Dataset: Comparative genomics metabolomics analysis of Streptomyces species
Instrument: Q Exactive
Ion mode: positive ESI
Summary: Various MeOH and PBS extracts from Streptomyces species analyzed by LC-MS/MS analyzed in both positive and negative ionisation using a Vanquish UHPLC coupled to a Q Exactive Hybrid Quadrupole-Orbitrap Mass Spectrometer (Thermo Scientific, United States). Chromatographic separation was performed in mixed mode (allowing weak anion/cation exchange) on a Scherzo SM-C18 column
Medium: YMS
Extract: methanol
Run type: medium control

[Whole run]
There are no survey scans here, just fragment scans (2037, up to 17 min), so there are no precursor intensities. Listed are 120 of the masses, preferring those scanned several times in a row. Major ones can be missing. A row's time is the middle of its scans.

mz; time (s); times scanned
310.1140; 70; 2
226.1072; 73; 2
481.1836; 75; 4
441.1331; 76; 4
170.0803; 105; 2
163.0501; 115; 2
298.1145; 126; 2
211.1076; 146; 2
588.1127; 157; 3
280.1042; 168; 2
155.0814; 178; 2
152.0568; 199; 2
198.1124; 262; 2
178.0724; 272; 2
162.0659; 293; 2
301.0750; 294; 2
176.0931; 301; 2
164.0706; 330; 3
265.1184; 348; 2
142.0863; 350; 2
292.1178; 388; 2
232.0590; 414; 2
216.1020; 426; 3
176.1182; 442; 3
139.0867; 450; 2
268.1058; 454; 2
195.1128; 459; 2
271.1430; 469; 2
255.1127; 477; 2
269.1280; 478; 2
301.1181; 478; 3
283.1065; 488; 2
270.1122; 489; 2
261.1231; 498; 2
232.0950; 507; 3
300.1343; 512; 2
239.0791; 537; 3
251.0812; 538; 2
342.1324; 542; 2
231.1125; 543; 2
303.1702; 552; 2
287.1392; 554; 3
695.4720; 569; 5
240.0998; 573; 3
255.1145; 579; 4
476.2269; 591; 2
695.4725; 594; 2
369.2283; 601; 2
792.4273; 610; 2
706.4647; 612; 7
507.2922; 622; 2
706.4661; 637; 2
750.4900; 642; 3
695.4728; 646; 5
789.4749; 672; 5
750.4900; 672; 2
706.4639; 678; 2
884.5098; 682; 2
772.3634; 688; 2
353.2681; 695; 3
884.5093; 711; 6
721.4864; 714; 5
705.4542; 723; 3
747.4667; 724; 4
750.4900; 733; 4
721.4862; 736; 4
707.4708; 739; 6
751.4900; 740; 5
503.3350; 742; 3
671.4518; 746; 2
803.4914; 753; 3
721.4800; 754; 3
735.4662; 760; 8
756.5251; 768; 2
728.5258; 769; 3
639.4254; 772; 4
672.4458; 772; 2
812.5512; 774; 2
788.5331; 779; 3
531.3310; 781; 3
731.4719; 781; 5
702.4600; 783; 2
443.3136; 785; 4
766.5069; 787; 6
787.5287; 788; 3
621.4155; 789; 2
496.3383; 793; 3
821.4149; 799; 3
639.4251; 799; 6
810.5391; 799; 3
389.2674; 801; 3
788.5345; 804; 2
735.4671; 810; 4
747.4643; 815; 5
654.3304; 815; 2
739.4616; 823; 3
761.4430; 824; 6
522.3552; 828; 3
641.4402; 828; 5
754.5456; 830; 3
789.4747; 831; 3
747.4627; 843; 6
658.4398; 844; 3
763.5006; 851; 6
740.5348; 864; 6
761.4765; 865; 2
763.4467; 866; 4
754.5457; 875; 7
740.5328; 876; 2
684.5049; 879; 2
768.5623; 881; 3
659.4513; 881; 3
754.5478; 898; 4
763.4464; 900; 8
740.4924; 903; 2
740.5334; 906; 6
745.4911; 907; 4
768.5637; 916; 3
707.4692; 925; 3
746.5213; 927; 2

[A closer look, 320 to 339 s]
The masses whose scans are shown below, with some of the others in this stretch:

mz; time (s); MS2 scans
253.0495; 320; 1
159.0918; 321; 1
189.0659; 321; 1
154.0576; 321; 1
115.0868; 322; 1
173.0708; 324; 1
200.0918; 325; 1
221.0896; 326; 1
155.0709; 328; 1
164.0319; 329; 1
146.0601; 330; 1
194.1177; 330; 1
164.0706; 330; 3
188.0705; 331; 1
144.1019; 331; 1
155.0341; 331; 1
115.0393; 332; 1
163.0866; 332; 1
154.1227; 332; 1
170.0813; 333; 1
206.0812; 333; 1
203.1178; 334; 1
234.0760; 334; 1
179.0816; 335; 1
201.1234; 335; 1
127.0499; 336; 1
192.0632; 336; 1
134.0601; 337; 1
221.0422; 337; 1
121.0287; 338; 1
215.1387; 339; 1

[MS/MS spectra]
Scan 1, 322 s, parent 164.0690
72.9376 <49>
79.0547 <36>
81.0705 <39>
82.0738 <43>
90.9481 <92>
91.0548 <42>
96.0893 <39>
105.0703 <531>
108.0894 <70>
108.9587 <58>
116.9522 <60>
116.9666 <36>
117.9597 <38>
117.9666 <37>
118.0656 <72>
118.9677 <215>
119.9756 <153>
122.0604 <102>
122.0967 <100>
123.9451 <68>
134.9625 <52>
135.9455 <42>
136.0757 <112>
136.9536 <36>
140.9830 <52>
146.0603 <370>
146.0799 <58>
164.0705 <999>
By mass alone: 136.0757 C8H10NO+, 122.0604 C7H8NO+, 105.0703 C8H9+, 81.0705 C6H9+, 79.0547 C6H7+. Possible markers: 136.0757 (tyrosine immonium). No formula scored well. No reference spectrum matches.

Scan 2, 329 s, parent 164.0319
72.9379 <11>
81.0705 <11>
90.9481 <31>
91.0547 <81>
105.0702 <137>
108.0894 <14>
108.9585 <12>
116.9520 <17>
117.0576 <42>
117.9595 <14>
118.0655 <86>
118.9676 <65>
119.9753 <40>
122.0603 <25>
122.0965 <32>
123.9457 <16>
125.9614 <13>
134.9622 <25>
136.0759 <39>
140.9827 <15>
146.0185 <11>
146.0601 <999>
Composition C6H7NNaO3+; not identified further. Another ion of the same compound would help confirm this.

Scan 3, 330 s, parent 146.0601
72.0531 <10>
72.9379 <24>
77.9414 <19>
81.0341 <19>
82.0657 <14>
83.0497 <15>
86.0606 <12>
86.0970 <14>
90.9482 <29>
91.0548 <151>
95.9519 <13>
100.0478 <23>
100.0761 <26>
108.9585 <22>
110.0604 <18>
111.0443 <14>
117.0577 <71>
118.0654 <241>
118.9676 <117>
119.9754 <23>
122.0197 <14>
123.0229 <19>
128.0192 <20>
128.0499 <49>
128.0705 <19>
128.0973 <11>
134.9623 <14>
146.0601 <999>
Composition C9H8NO+; not identified further.
Peak formulas, by exact mass:
  146.0601 = precursor
  128.0499 = C9H6N+ loss of H2O
  118.0654 = C8H8N+ loss of CO
  117.0577 = C8H7N+•
  91.0548 = C7H7+ loss of C2HNO
  81.0341 = C5H5O+ loss of C4H3N

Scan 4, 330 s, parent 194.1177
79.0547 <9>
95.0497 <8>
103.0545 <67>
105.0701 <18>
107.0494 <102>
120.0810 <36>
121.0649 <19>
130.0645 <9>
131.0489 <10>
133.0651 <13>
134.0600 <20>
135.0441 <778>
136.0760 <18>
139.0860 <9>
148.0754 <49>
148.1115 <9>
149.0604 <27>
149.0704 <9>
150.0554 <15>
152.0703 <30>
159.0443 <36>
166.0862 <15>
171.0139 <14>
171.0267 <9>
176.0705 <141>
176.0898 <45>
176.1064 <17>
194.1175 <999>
Composition C11H16NO2+; not identified further.
Peak formulas, by exact mass:
  194.1175 = precursor
  148.0754 = C9H10NO+ loss of C2H6O
  135.0441 = C8H7O2+ loss of C3H9N
  120.0810 = C8H10N+ loss of C3H6O2
  107.0494 = C7H7O+ loss of C4H9NO
  103.0545 = C8H7+ loss of C3H9NO2

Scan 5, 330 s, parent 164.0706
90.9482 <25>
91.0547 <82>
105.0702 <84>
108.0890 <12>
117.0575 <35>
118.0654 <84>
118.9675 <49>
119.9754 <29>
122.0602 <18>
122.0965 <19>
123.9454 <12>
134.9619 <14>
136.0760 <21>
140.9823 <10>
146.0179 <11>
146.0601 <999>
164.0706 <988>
Composition C9H10NO2+; not identified further.
Peak formulas, by exact mass:
  164.0706 = precursor
  146.0601 = C9H8NO+ loss of H2O
  118.0654 = C8H8N+ loss of CH2O2
  105.0702 = C8H9+ loss of CHNO2
  91.0547 = C7H7+ loss of C2H3NO2

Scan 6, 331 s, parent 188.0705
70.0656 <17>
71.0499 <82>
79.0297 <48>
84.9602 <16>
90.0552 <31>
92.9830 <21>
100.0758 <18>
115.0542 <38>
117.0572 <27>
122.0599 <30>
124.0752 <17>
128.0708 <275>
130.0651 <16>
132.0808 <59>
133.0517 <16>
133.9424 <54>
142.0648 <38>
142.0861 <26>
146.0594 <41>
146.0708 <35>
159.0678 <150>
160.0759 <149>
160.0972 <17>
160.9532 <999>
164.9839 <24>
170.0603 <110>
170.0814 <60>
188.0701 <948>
Composition C11H10NO2+; not identified further.

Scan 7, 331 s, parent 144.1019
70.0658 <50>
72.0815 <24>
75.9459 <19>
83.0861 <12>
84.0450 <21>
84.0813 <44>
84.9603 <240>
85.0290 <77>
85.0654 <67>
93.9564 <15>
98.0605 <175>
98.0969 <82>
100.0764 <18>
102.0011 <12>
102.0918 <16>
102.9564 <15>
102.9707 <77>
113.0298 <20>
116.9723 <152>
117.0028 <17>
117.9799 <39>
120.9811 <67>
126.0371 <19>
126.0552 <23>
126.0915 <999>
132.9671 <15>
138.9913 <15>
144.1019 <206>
Composition C7H14NO2+; not identified further.
Peak formulas, by exact mass:
  144.1019 = precursor
  126.0915 = C7H12NO+ loss of H2O
  98.0969 = C6H12N+ loss of CH2O2
  98.0605 = C5H8NO+ loss of C2H6O
  85.0654 = C5H9O+ loss of C2H5NO
  85.0290 = C4H5O2+ loss of C3H9N
  84.0813 = C5H10N+ loss of C2H4O2
  70.0658 = C4H8N+ loss of C3H6O2

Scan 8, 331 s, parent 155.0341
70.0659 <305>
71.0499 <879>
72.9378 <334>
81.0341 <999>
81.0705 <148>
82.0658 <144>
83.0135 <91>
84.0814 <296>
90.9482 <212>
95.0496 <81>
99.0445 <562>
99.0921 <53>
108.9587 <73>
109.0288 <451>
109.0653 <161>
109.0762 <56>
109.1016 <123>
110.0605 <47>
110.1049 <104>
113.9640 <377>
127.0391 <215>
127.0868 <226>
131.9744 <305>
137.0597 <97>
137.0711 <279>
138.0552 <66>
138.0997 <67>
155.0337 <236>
Losses from the precursor: CO to 127.0391, CH2O2 to 109.0288, C2H2O3 to 81.0341. By mass alone: 127.0391 C6H7O3+, 109.0288 C6H5O2+, 99.0445 C5H7O2+, 95.0496 C6H7O+, 81.0341 C5H5O+. No formula scored well. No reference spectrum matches.

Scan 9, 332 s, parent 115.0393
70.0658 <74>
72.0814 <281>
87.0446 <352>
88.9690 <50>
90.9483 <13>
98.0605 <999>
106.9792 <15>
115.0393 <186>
Best ion formula, uncertain: C5H7O3+. A better scan would help confirm this.

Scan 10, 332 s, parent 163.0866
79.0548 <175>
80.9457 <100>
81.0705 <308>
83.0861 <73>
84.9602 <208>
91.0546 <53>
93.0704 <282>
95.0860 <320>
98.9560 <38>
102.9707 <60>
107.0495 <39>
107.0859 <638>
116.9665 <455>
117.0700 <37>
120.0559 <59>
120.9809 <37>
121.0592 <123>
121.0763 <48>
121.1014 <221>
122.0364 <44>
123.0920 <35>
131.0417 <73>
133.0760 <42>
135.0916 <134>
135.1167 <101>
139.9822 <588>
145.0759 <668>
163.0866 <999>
Ion C9H11N2O+, likely [M+H]+ of C9H10N2O; structure open.
Peak formulas, by exact mass:
  163.0866 = precursor
  145.0759 = C9H9N2+ loss of H2O
  135.0916 = C8H11N2+ loss of CO
  133.0760 = C8H9N2+ loss of CH2O
  121.0763 = C7H9N2+ loss of C2H2O
  107.0859 = C8H11+ loss of CN2O
  107.0495 = C7H7O+ loss of C2H4N2
  95.0860 = C7H11+ loss of C2N2O
  93.0704 = C7H9+ loss of C2H2N2O
  91.0546 = C7H7+ loss of C2H4N2O
  81.0705 = C6H9+ loss of C3H2N2O
  79.0548 = C6H7+ loss of C3H4N2O

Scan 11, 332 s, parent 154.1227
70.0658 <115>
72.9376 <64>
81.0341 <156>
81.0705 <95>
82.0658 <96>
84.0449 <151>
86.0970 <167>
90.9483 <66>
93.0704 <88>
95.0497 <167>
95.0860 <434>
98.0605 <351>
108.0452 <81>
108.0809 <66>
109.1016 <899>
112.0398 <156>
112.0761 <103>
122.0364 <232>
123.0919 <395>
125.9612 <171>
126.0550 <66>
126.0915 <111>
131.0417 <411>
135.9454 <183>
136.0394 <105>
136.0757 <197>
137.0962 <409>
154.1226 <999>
Composition C9H16NO+; not identified further.
Peak formulas, by exact mass:
  154.1226 = precursor
  137.0962 = C9H13O+ loss of NH3
  126.0915 = C7H12NO+ loss of C2H4
  112.0761 = C6H10NO+ loss of C3H6
  109.1016 = C8H13+ loss of CH3NO
  108.0809 = C7H10N+ loss of C2H6O
  98.0605 = C5H8NO+ loss of C4H8
  95.0860 = C7H11+ loss of C2H5NO
  95.0497 = C6H7O+ loss of C3H9N
  93.0704 = C7H9+ loss of C2H7NO
  86.0970 = C5H12N+ loss of C4H4O
  84.0449 = C4H6NO+ loss of C5H10
  82.0658 = C5H8N+ loss of C4H8O
  81.0705 = C6H9+ loss of C3H7NO
  81.0341 = C5H5O+ loss of C4H11N
  70.0658 = C4H8N+ loss of C5H8O

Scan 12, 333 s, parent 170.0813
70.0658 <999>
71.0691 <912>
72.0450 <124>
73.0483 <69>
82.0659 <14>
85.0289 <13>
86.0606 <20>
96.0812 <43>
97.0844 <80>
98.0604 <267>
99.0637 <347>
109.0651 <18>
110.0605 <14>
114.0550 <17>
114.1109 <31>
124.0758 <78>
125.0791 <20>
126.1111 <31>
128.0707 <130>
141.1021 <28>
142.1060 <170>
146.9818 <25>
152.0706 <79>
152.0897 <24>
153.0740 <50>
Composition C8H12NO3+; not identified further.
Peak formulas, by exact mass:
  152.0706 = C8H10NO2+ loss of H2O
  128.0707 = C6H10NO2+ loss of C2H2O
  124.0758 = C7H10NO+ loss of CH2O2
  98.0604 = C5H8NO+ loss of C3H4O2
  96.0812 = C6H10N+ loss of C2H2O3
  72.0450 = C3H6NO+ loss of C5H6O2
  70.0658 = C4H8N+

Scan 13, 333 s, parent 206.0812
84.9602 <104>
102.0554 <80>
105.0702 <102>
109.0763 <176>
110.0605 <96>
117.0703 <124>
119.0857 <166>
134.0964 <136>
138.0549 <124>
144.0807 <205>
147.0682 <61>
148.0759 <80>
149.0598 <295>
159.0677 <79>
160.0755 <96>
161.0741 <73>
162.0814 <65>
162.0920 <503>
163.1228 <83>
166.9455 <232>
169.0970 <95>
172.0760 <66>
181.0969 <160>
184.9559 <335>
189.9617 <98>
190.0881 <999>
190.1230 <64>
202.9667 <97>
Best ion formula, uncertain: C11H12NO3+. A better scan would help confirm this.

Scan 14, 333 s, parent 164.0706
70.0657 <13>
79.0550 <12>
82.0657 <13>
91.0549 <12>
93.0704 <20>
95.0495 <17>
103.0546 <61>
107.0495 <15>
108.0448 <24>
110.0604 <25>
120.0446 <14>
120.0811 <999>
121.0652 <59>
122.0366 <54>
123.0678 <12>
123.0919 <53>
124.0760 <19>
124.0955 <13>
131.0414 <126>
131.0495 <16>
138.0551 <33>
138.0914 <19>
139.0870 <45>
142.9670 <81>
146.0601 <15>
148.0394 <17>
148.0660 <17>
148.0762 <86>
Composition C9H10NO2+; not identified further.
Peak formulas, by exact mass:
  121.0652 = C8H9O+ loss of HNCO
  120.0811 = C8H10N+ loss of CO2
  103.0546 = C8H7+ loss of CH3NO2

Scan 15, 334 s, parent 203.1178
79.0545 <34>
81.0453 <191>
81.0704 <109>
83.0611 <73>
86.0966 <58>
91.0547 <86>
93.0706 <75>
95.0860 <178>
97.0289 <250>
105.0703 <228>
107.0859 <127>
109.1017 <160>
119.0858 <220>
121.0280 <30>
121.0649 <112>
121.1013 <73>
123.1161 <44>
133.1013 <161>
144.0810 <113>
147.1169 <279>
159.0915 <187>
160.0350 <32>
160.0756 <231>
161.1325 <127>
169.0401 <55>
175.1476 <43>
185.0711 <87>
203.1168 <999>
Best ion formula, uncertain: C12H15N2O+.
Peak formulas, by exact mass:
  203.1168 = precursor
  160.0756 = C10H10NO+ loss of C2H5N
  159.0915 = C10H11N2+ loss of C2H4O
  147.1169 = C11H15+ loss of CN2O
  144.0810 = C10H10N+ loss of C2H5NO
  133.1013 = C10H13+ loss of C2H2N2O
  121.1013 = C9H13+ loss of C3H2N2O
  121.0649 = C8H9O+ loss of C4H6N2
  119.0858 = C9H11+ loss of C3H4N2O
  109.1017 = C8H13+ loss of C4H2N2O
  107.0859 = C8H11+ loss of C4H4N2O
  105.0703 = C8H9+ loss of C4H6N2O
  95.0860 = C7H11+
  93.0706 = C7H9+
  91.0547 = C7H7+
  83.0611 = C4H7N2+
  81.0704 = C6H9+
  81.0453 = C4H5N2+
  79.0545 = C6H7+

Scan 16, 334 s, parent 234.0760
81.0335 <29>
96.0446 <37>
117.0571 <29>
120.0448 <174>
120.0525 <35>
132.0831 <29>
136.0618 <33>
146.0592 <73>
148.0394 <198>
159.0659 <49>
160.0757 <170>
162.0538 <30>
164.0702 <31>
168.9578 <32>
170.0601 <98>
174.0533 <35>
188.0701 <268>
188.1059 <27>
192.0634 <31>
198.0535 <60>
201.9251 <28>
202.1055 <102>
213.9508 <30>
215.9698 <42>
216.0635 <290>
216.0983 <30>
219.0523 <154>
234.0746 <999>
Losses from the precursor: CH2O2 to 188.0701, CH2O2 + H2O to 170.0601, C2H2O3 to 160.0757. By mass alone: 159.0659 C7H11O4+, 96.0446 C5H6NO+, 81.0335 C5H5O+. No formula scored well. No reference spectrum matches.

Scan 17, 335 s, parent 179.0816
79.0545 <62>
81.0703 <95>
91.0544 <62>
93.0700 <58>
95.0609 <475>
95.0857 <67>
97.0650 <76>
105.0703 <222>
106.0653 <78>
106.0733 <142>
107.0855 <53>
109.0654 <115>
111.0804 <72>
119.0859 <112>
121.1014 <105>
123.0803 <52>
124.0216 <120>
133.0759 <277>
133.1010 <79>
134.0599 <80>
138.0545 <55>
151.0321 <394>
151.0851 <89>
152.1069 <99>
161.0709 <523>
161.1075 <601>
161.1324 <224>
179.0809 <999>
Best ion formula, uncertain: C9H11N2O2+.
Peak formulas, by exact mass:
  179.0809 = precursor
  161.0709 = C9H9N2O+ loss of H2O
  138.0545 = C7H8NO2+ loss of C2H3N
  134.0599 = C8H8NO+ loss of CH3NO
  133.0759 = C8H9N2+ loss of CH2O2
  123.0803 = C8H11O+ loss of CN2O
  111.0804 = C7H11O+ loss of C2N2O
  109.0654 = C7H9O+ loss of C2H2N2O
  107.0855 = C8H11+ loss of CN2O2
  106.0653 = C7H8N+ loss of C2H3NO2
  105.0703 = C8H9+ loss of CH2N2O2
  95.0857 = C7H11+ loss of C2N2O2
  95.0609 = C5H7N2+ loss of C4H4O2
  93.0700 = C7H9+ loss of C2H2N2O2
  91.0544 = C7H7+ loss of C2H4N2O2
  81.0703 = C6H9+ loss of C3H2N2O2
  79.0545 = C6H7+

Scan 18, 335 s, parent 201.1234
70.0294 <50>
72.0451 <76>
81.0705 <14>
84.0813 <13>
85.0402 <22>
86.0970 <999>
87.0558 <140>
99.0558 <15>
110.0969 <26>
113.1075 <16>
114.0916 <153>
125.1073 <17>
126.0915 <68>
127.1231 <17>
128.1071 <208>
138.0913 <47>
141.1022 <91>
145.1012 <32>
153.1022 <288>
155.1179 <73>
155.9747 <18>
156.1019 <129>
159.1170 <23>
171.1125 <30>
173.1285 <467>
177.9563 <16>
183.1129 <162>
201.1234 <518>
Composition C9H17N2O3+; not identified further. Class: Carboxylic acids and derivatives.
Peak formulas, by exact mass:
  201.1234 = precursor
  183.1129 = C9H15N2O2+ loss of H2O
  173.1285 = C8H17N2O2+ loss of CO
  156.1019 = C8H14NO2+ loss of CH3NO
  155.1179 = C8H15N2O+ loss of CH2O2
  153.1022 = C8H13N2O+ loss of CH4O2
  141.1022 = C7H13N2O+ loss of C2H4O2
  138.0913 = C8H12NO+ loss of CH5NO2
  128.1071 = C7H14NO+ loss of C2H3NO2
  126.0915 = C7H12NO+ loss of C2H5NO2
  114.0916 = C6H12NO+ loss of C3H5NO2
  87.0558 = C3H7N2O+
  86.0970 = C5H12N+
  72.0451 = C3H6NO+
  70.0294 = C3H4NO+

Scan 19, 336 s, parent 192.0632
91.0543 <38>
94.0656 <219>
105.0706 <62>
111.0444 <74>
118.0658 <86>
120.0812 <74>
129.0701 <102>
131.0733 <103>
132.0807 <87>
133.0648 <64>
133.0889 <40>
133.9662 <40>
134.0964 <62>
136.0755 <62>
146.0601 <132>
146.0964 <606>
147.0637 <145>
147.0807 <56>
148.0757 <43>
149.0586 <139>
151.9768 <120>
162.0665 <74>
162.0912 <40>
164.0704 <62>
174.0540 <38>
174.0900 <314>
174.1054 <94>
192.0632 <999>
Losses from the precursor: HNCO to 149.0586. By mass alone: 136.0755 C8H10NO+, 120.0812 C8H10N+, 111.0444 C6H7O2+, 94.0656 C6H8N+, 91.0543 C7H7+. No formula scored well. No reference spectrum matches.

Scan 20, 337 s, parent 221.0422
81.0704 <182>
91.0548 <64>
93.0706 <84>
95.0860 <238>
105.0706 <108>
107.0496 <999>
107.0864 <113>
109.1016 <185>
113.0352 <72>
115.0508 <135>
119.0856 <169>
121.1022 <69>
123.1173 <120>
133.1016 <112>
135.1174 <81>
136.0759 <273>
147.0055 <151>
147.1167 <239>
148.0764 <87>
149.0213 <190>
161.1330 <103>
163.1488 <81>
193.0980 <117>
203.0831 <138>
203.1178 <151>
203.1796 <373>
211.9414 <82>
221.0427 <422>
Best ion formula, uncertain: C9H10NaO5+.

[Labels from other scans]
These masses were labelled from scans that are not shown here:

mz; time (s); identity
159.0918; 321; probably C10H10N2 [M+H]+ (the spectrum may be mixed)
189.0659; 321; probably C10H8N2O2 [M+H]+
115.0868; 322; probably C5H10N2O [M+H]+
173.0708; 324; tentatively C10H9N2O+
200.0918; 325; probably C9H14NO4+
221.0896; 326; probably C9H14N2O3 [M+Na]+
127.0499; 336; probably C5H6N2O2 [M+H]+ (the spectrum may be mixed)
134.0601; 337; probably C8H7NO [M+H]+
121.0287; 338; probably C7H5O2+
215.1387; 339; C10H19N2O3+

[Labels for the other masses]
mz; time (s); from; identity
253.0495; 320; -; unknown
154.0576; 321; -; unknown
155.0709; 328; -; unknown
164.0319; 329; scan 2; probably C6H7NNaO3+
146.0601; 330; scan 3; C9H8NO+
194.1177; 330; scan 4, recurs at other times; C11H16NO2+ (perhaps background, or a peak's tail)
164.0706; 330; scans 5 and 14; C9H10NO2+
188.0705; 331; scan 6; probably C11H10NO2+
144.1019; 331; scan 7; C7H14NO2+
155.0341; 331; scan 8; unknown
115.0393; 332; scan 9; tentatively C5H7O3+
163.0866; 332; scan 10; probably C9H10N2O [M+H]+
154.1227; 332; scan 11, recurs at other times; C9H16NO+ (perhaps background, or a peak's tail)
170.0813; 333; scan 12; C8H12NO3+
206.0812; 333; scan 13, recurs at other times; tentatively C11H12NO3+ (perhaps background, or a peak's tail)
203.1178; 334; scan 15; tentatively C12H15N2O+
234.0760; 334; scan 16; unknown
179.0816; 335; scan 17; tentatively C9H11N2O2+
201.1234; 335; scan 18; C9H17N2O3+
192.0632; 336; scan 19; unknown
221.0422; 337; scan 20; tentatively C9H10NaO5+